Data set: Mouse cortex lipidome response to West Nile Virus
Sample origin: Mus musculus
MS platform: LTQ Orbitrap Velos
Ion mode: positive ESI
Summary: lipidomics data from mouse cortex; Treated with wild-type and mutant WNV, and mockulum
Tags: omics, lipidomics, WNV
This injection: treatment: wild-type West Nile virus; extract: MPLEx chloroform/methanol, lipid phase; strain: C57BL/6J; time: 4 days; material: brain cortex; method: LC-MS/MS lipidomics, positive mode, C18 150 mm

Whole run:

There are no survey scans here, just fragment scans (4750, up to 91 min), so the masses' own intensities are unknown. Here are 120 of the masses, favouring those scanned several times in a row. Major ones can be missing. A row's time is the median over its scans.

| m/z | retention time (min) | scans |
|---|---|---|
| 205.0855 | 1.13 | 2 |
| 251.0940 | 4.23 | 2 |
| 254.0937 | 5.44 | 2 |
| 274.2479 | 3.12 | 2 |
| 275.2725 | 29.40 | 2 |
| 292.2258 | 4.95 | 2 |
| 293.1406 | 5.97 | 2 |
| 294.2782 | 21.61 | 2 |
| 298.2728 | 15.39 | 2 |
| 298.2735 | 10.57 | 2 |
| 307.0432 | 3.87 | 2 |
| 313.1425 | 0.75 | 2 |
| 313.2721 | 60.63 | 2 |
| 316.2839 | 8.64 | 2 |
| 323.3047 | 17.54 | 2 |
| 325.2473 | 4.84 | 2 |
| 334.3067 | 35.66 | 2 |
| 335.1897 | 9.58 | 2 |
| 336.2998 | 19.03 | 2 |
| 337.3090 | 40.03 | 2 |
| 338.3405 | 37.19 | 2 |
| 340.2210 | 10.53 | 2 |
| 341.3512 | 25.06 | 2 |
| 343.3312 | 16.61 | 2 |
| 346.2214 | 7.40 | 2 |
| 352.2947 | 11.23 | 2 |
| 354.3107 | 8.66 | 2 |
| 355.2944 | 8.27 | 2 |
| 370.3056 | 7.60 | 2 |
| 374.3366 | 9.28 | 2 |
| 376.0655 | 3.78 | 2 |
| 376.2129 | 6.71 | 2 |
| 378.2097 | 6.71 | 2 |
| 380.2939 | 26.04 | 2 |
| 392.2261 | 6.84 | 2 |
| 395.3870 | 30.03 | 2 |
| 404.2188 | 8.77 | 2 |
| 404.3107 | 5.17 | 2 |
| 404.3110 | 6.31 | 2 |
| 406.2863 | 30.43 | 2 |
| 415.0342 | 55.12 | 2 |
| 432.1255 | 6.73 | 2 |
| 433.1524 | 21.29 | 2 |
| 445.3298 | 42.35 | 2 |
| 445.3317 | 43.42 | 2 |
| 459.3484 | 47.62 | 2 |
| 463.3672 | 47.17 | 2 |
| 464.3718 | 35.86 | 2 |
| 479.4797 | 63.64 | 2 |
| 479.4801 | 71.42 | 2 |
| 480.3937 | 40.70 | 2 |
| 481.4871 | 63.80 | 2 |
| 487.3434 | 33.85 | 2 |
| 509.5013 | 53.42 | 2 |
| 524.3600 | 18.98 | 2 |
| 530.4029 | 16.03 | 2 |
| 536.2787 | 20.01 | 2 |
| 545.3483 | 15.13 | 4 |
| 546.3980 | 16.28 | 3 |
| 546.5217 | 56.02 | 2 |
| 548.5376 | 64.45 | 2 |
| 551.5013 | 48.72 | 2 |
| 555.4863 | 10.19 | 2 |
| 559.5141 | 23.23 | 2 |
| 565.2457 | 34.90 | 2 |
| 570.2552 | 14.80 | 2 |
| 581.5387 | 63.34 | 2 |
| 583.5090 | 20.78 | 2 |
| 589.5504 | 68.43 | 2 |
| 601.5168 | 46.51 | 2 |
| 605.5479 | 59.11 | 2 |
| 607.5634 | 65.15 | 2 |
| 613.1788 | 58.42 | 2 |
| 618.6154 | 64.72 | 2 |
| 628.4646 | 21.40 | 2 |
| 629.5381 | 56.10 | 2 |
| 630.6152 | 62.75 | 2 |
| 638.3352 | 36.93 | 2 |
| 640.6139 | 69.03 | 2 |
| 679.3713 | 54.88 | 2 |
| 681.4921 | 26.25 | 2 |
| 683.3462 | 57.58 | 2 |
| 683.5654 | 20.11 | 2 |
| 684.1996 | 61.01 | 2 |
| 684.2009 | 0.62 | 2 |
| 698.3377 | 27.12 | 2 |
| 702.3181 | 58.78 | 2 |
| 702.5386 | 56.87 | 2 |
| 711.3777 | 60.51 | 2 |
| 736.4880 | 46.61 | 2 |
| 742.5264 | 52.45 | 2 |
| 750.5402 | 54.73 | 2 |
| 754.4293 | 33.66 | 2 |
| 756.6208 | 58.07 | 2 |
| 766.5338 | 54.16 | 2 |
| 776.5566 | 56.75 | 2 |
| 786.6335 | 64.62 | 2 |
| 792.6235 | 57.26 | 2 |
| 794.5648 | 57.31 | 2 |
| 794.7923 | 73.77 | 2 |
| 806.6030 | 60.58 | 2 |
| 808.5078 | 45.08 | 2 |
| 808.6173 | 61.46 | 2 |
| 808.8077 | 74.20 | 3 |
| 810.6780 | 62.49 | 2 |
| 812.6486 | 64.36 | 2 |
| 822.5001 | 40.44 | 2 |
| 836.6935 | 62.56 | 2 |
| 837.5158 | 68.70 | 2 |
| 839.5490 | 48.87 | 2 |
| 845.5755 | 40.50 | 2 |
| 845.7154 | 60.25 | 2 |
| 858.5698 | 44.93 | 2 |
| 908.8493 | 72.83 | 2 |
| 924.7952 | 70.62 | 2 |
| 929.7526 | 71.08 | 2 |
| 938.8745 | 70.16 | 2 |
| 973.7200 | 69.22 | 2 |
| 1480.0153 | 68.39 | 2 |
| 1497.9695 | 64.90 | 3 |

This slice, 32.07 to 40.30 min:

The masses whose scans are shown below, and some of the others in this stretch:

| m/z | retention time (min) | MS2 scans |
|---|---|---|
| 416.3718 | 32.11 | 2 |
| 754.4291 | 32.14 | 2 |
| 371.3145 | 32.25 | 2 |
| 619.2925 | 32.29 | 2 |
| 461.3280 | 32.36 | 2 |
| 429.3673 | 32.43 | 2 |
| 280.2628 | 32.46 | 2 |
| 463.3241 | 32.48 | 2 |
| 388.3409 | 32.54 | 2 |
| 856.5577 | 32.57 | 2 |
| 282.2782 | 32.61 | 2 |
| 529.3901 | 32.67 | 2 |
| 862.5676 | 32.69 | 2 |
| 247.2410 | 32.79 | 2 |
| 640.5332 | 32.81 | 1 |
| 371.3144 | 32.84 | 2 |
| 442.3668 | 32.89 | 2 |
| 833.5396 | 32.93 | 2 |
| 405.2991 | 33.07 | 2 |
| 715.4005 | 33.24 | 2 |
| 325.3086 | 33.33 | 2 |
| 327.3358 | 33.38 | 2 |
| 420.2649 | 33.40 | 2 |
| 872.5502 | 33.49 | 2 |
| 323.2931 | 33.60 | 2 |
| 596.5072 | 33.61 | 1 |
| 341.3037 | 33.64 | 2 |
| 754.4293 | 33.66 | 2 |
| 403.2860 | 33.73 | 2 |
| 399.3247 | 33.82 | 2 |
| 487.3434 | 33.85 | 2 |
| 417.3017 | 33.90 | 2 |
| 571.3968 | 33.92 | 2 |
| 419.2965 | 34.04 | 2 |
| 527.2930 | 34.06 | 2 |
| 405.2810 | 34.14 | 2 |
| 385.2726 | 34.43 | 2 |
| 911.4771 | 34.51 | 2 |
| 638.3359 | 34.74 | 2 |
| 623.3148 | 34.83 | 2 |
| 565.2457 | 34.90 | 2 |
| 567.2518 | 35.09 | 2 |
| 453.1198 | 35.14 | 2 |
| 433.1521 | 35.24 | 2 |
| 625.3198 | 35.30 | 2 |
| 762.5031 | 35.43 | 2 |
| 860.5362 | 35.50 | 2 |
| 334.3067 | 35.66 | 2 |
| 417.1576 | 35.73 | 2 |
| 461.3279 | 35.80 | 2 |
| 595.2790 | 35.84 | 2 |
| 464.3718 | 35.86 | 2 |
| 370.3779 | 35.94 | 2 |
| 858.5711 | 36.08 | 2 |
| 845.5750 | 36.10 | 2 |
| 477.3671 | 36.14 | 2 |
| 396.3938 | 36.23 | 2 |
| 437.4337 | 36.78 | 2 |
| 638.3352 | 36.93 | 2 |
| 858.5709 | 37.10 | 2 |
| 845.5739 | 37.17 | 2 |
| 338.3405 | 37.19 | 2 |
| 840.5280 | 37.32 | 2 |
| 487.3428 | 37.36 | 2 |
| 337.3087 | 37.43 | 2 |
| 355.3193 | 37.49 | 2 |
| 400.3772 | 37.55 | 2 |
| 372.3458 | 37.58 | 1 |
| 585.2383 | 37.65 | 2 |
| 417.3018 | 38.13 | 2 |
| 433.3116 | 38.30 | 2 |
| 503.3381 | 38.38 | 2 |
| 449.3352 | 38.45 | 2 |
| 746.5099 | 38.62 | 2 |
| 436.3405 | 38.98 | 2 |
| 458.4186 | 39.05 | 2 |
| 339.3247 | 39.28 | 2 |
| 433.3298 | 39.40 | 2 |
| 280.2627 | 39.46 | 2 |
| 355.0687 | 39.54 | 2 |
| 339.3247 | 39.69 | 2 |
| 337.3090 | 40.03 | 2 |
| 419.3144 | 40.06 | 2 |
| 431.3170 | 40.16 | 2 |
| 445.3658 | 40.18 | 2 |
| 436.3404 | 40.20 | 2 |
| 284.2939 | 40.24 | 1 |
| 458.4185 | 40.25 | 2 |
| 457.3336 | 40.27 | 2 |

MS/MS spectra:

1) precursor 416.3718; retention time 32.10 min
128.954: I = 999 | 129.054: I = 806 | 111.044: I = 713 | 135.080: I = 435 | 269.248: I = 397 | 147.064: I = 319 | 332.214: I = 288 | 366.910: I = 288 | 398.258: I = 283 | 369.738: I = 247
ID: Best ion formula, uncertain: C24H50NO4+.

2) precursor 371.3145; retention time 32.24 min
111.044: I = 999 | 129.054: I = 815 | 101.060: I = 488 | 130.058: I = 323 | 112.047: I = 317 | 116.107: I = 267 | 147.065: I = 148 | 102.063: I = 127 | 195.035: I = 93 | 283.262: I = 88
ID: [M+H]+ of C22H42O4; best candidate, uncertain: Di(2-ethylhexyl) adipate, CCCCC(CC)COC(=O)CCCCC(=O)OCC(CC)CCCC. Likely class: Fatty Acyls.
Ranked candidates for C22H42O4 [M+H]+: Di(2-ethylhexyl) adipate, CCCCC(CC)COC(=O)CCCCC(=O)OCC(CC)CCCC 0.70; Dioctyl adipate, CCCCCCCCOC(=O)CCCCC(=O)OCCCCCCCC 0.08; other 0.22
Peak assignments: 101.060 C5H9O2+; 111.044 C6H7O2+; 129.054 C6H9O3+; 147.065 C6H11O4+; 283.262 C18H35O2+ loss of C4H8O2

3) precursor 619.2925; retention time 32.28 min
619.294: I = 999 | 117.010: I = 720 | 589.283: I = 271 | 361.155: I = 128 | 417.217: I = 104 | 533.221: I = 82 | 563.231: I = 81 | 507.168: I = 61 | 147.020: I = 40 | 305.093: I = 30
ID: Mass differences fit CH2O to 589.283, C4H8 to 563.231. Tentative formulas, best first: C33H49O7P2+ 0.22. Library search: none.

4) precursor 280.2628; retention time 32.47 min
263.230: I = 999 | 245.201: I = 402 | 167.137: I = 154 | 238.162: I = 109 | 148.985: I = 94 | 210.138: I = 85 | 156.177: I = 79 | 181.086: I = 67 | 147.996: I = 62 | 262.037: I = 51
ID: The ion is C18H34NO+. This scan alone may not settle the call. Much of the strong signal is not assigned to this ion.

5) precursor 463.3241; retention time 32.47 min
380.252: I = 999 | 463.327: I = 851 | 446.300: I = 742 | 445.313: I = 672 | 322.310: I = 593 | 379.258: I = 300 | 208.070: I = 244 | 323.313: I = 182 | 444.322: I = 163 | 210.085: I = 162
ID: Mass differences fit NH3 to 446.300. Tentative formulas, best first: C23H44N4NaO4+ 0.48. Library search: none.

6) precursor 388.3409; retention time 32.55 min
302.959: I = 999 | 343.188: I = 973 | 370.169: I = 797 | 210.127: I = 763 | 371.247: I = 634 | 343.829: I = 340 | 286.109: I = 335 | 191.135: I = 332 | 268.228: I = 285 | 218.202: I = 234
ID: Formula: undetermined. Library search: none.

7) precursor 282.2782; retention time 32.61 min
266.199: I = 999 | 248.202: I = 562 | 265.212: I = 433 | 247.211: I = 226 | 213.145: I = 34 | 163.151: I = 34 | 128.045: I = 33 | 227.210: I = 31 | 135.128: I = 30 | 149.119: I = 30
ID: Best ion formula, uncertain: C18H36NO+. This scan alone may not settle the call. Much of the strong signal is not assigned to this ion.

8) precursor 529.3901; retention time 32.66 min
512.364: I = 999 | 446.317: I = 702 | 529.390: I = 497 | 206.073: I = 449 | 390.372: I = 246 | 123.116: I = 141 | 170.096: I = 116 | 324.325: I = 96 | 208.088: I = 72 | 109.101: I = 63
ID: Mass differences fit NH3 to 512.364. Tentative formulas, best first: C32H54N2O2P+ 0.58; C33H54ClN2O+ 0.38. If C32H54N2O2P+: fragments: 512.364 C32H51NO2P+, 446.317 C27H45NO2P+. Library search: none.

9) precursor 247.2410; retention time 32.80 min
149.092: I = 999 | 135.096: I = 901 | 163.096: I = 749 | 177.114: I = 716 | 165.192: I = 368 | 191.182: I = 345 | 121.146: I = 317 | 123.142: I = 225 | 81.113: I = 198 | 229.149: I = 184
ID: The ion is C18H31+. This scan alone may not settle the call. Much of the strong signal is not assigned to this ion.

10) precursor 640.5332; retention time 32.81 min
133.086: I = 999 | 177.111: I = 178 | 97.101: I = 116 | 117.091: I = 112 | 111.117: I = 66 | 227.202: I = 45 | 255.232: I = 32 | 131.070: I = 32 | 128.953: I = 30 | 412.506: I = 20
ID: [M+NH4]+ of C34H70O9; a weak lead is CCCCCCCCCCCCCCCCCCOCCOCCOCCOCCOCCOCCOCCOCCO or something close to it. Likely class: Organooxygen compounds.
Peak assignments: 97.101 C7H13+; 111.117 C8H15+; 117.091 C6H13O2+

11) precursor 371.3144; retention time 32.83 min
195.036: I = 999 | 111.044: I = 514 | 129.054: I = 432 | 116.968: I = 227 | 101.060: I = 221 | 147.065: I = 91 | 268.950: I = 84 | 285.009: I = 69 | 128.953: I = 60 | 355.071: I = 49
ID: The ion is C22H43O4+. Much of the strong signal is not assigned to this ion.

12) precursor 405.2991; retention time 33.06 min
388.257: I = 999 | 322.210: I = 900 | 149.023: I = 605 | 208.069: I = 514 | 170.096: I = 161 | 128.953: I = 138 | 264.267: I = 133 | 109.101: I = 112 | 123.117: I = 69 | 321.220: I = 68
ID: Best ion formula, uncertain: C25H41O4+. This scan alone may not settle the call.

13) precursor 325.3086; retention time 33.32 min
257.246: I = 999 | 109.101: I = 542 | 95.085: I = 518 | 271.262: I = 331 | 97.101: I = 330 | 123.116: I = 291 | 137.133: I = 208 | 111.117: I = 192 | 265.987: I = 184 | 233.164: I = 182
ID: Best ion formula, uncertain: C21H41O2+.
Peak assignments: 95.085 C7H11+; 97.101 C7H13+; 109.101 C8H13+; 111.117 C8H15+; 123.116 C9H15+; 137.133 C10H17+ loss of C11H24O2; 257.246 C16H33O2+ loss of C5H8; 271.262 C17H35O2+ loss of C4H6

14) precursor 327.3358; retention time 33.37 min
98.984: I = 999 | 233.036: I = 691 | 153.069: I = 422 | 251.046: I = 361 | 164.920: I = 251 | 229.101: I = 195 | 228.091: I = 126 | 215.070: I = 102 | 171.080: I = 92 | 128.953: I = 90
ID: Formula: undetermined. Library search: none.

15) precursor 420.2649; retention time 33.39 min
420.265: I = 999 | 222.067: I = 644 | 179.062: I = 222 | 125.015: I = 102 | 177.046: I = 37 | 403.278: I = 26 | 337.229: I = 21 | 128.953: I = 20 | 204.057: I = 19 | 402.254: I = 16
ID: Tentative formulas, best first: C24H39NO3P+ 0.30. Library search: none.

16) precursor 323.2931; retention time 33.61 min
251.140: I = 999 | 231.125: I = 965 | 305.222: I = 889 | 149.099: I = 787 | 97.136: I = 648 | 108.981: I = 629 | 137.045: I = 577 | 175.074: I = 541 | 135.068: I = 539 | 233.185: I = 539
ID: The ion is C21H39O2+. This scan alone may not settle the call. Much of the strong signal is not assigned to this ion.

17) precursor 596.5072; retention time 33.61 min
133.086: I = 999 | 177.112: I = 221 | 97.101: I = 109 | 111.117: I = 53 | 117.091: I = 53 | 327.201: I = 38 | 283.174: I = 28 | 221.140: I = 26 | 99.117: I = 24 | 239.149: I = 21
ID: [M+NH4]+ of C32H66O8; a weak lead is CCCCCCCCCCCCCCCCCCOCCOCCOCCOCCOCCOCCOCCO or something close to it. Likely class: Organooxygen compounds.
Peak assignments: 97.101 C7H13+; 111.117 C8H15+; 117.091 C6H13O2+

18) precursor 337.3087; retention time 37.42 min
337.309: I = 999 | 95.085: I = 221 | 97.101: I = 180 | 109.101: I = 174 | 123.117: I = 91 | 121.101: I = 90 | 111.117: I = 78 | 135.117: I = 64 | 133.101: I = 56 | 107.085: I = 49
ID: The ion is C22H41O2+.
Peak assignments: 95.085 C7H11+; 97.101 C7H13+; 107.085 C8H11+; 109.101 C8H13+; 111.117 C8H15+; 121.101 C9H13+; 123.117 C9H15+; 133.101 C10H13+; 135.117 C10H15+; 337.309 C22H41O2+ precursor

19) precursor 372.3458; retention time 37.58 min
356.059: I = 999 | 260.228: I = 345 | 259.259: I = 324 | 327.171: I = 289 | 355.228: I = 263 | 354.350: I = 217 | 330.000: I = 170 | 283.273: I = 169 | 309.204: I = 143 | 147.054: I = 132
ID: Best ion formula, uncertain: C22H46NO3+. Much of the strong signal is not assigned to this ion.

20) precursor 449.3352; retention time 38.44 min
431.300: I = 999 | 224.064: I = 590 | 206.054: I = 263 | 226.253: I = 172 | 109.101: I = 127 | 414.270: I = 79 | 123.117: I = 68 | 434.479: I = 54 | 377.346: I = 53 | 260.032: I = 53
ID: Best ion formula, uncertain: C26H45N2O4+. This scan alone may not settle the call.

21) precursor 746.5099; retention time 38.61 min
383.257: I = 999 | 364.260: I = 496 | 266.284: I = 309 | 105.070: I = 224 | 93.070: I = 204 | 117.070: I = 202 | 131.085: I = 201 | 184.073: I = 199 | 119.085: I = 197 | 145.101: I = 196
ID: Best ion formula, uncertain: C43H73NO7P+.
Peak assignments: 93.070 C7H9+; 105.070 C8H9+; 117.070 C9H9+; 119.085 C9H11+; 131.085 C10H11+; 145.101 C11H13+; 184.073 C5H15NO4P+; 266.284 C18H36N+; 364.260 C18H39NO4P+; 383.257 C25H35O3+

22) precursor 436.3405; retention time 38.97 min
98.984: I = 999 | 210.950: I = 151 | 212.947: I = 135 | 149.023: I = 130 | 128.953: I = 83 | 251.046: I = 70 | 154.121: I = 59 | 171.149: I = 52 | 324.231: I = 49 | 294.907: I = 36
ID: Best ion formula, uncertain: C26H46NO4+. This scan alone may not settle the call. Much of the strong signal is not assigned to this ion.

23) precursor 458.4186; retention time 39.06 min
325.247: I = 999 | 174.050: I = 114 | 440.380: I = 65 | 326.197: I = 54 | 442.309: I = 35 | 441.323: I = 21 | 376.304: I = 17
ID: The ion is C27H56NO4+. This scan alone may not settle the call. Much of the strong signal is not assigned to this ion.

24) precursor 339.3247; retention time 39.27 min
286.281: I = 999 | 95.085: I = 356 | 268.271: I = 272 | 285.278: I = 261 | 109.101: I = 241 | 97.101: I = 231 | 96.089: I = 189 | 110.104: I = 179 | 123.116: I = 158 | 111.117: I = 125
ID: The ion is C22H43O2+. This scan alone may not settle the call.

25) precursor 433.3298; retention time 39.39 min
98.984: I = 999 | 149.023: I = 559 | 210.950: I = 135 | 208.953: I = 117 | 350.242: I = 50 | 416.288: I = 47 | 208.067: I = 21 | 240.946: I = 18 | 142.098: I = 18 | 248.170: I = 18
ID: Best ion formula, uncertain: C27H45O4+. Much of the strong signal is not assigned to this ion.

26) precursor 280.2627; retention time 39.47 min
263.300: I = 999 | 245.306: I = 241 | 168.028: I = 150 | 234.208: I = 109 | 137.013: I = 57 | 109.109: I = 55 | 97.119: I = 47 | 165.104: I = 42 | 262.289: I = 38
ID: The ion is C18H34NO+. This scan alone may not settle the call. Much of the strong signal is not assigned to this ion.

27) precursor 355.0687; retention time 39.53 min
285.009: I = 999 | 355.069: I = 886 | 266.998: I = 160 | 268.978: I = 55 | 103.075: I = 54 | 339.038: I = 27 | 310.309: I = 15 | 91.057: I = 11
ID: Likely siloxane background ion.

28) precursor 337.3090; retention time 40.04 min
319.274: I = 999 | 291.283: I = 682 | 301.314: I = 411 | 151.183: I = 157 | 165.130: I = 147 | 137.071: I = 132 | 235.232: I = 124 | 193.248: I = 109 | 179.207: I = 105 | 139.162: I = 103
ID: The ion is C22H41O2+. This scan alone may not settle the call. Much of the strong signal is not assigned to this ion.

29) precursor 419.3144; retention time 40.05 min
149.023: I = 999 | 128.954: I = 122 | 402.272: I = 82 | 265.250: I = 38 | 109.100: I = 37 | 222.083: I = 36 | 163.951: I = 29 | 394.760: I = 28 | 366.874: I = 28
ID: Likely formula C26H42O4 ([M+H]+, ion C26H43O4+). Likely class: Benzene and substituted derivatives. This scan alone may not settle the call.
Ranked candidates for C26H42O4 [M+H]+: Diisononyl phthalate, CC(C)CCCCCCOC(=O)c1ccccc1C(=O)OCCCCCCC(C)C 0.06; Octyl decyl phthalate, CCCCCCCCCCOC(=O)c1ccccc1C(=O)OCCCCCCCC 0.04; 1-O-dodecyl 2-O-(4-methylpentyl) benzene-1,2-dicarboxylate, CCCCCCCCCCCCOC(=O)c1ccccc1C(=O)OCCCC(C)C 0.03; Dinonyl phthalate, CCCCCCCCCOC(=O)c1ccccc1C(=O)OCCCCCCCCC 0.03; other 0.84
Peak assignments: 149.023 C8H5O3+

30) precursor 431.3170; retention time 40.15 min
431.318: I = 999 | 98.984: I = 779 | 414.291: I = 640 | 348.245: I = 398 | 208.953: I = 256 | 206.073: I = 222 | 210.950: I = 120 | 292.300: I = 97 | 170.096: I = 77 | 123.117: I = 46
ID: Mass differences fit NH3 to 414.291. By mass alone: 170.096 C12H12N+, 123.117 C9H15+. Formula: undetermined. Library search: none.

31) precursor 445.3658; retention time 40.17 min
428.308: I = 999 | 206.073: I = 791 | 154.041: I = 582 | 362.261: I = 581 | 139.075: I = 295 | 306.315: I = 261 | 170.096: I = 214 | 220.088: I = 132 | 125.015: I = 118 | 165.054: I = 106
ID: Best ion formula, uncertain: C29H49O3+.

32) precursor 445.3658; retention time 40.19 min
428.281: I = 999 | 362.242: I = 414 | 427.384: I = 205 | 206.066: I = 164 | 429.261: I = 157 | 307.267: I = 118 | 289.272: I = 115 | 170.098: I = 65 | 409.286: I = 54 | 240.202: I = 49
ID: Best ion formula, uncertain: C29H49O3+. This scan alone may not settle the call. Much of the strong signal is not assigned to this ion.

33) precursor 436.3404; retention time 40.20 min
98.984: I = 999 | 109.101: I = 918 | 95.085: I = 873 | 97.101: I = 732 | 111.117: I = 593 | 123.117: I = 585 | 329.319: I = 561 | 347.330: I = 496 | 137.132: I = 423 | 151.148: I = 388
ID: Best ion formula, uncertain: C26H46NO4+. This spectrum alone may not be enough to confirm it.
Peak assignments: 95.085 C7H11+; 97.101 C7H13+; 109.101 C8H13+; 111.117 C8H15+; 123.117 C9H15+; 137.132 C10H17+; 151.148 C11H19+; 329.319 C24H41+ loss of C2H5NO4; 347.330 C24H43O+ loss of C2H3NO3

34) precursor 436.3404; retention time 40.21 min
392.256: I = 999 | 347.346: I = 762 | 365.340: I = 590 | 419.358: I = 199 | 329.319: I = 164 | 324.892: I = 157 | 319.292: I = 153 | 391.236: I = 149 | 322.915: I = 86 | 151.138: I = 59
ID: Best ion formula, uncertain: C26H46NO4+. Much of the strong signal is not assigned to this ion.

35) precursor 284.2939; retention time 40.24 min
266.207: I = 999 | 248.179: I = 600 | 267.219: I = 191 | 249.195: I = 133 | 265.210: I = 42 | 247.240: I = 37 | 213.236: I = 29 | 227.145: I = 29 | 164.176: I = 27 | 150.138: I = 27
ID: Best ion formula, uncertain: C18H38NO+. This scan alone may not settle the call. Much of the strong signal is not assigned to this ion.

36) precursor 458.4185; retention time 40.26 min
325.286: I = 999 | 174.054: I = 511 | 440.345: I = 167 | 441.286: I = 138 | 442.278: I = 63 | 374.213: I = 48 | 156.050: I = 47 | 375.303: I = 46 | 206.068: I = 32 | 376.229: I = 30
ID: The ion is C27H56NO4+. This scan alone may not settle the call. Much of the strong signal is not assigned to this ion.

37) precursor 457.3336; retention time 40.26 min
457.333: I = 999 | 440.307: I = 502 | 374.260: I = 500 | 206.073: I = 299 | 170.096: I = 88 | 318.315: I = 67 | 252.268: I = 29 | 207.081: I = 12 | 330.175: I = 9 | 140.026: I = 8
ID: Mass differences fit NH3 to 440.307. By mass alone: 170.096 C12H12N+. Formula: undetermined. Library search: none.

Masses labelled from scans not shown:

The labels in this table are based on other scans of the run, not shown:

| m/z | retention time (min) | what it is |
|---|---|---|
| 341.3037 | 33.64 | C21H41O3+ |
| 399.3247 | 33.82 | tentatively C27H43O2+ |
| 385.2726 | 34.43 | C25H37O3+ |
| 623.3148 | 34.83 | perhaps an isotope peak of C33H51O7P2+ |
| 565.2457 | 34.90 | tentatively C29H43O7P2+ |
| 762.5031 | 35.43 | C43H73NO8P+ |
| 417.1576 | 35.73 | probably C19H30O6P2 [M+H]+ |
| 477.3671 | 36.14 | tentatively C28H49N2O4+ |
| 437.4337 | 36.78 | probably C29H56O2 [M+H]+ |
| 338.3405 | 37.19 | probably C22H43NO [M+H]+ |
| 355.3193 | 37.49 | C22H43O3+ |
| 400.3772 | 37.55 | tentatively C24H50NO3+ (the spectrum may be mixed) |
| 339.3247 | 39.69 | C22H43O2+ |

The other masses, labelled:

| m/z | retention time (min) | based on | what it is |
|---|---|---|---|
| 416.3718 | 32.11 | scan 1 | tentatively C24H50NO4+ |
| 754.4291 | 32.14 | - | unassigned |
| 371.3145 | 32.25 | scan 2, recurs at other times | tentatively Di(2-ethylhexyl) adipate, C22H42O4 [M+H]+, usually a lab contaminant (perhaps background, or a peak's tail) |
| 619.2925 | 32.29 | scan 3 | unassigned |
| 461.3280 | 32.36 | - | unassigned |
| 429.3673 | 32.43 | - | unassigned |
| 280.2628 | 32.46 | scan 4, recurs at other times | probably C18H34NO+ (the spectrum may be mixed) (perhaps background, or a peak's tail) |
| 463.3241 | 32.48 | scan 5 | unassigned |
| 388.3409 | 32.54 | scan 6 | unassigned |
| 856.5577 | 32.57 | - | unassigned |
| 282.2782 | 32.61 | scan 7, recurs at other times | tentatively C18H36NO+ (the spectrum may be mixed) (perhaps background, or a peak's tail) |
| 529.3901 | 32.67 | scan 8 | unassigned |
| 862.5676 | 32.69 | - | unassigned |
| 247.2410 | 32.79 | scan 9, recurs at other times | probably C18H31+ (the spectrum may be mixed) (perhaps background, or a peak's tail) |
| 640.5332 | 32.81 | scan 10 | tentatively CCCCCCCCCCCCCCCCCCOCCOCCOCCOCCOCCOCCOCCOCCO or an isomer, C34H70O9 [M+NH4]+, usually a lab contaminant |
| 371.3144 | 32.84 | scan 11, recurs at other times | probably C22H43O4+ (the spectrum may be mixed) (perhaps background, or a peak's tail) |
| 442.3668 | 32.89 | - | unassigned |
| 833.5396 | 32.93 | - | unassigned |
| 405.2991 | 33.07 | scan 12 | tentatively C25H41O4+ |
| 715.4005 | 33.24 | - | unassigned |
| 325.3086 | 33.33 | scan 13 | tentatively C21H41O2+ |
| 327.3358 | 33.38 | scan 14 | unassigned |
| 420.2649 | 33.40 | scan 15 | unassigned |
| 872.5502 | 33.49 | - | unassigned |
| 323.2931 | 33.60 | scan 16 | probably C21H39O2+ (the spectrum may be mixed) |
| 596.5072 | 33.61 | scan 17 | tentatively CCCCCCCCCCCCCCCCCCOCCOCCOCCOCCOCCOCCOCCO or an isomer, C32H66O8 [M+NH4]+, usually a lab contaminant |
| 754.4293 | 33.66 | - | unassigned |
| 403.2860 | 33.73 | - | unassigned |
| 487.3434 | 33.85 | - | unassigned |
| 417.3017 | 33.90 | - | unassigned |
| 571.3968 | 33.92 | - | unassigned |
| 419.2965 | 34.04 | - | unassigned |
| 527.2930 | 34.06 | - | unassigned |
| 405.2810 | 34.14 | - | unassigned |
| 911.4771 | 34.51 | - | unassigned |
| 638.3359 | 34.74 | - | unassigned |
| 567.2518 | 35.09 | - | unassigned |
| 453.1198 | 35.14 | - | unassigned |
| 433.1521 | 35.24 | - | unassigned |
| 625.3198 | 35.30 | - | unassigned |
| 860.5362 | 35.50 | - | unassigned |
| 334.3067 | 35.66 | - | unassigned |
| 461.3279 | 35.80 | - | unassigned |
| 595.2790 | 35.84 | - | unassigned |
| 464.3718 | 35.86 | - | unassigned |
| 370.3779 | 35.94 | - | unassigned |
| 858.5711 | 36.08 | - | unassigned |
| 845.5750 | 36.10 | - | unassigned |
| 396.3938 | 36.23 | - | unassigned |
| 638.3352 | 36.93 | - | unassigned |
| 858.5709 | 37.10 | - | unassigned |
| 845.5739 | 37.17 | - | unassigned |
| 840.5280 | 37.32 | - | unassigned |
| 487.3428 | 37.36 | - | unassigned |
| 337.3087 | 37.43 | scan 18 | C22H41O2+ |
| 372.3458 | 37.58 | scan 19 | tentatively C22H46NO3+ (the spectrum may be mixed) |
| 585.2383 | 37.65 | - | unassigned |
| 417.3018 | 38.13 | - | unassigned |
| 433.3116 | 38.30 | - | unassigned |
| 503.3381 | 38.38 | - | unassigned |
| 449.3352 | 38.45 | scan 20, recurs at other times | tentatively C26H45N2O4+ (perhaps background, or a peak's tail) |
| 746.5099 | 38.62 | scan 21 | tentatively C43H73NO7P+ |
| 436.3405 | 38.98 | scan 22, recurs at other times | tentatively C26H46NO4+ (the spectrum may be mixed) (perhaps background, or a peak's tail) |
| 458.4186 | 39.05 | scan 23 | probably C27H56NO4+ (the spectrum may be mixed) |
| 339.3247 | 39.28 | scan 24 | probably C22H43O2+ |
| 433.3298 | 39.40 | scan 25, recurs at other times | tentatively C27H45O4+ (the spectrum may be mixed) (perhaps background, or a peak's tail) |
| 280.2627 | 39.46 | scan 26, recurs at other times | probably C18H34NO+ (the spectrum may be mixed) (perhaps background, or a peak's tail) |
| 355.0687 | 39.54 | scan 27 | probably a siloxane background ion |
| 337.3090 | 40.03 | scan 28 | probably C22H41O2+ (the spectrum may be mixed) |
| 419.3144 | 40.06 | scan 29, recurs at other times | probably C26H42O4 [M+H]+ (perhaps background, or a peak's tail) |
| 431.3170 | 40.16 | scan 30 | unassigned |
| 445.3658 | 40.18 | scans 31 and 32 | tentatively C29H49O3+ |
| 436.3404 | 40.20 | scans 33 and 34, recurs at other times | tentatively C26H46NO4+ (perhaps background, or a peak's tail) |
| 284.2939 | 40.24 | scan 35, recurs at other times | tentatively C18H38NO+ (the spectrum may be mixed) (perhaps background, or a peak's tail) |
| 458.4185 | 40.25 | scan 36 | probably C27H56NO4+ (the spectrum may be mixed) |
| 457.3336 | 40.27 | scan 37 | unassigned |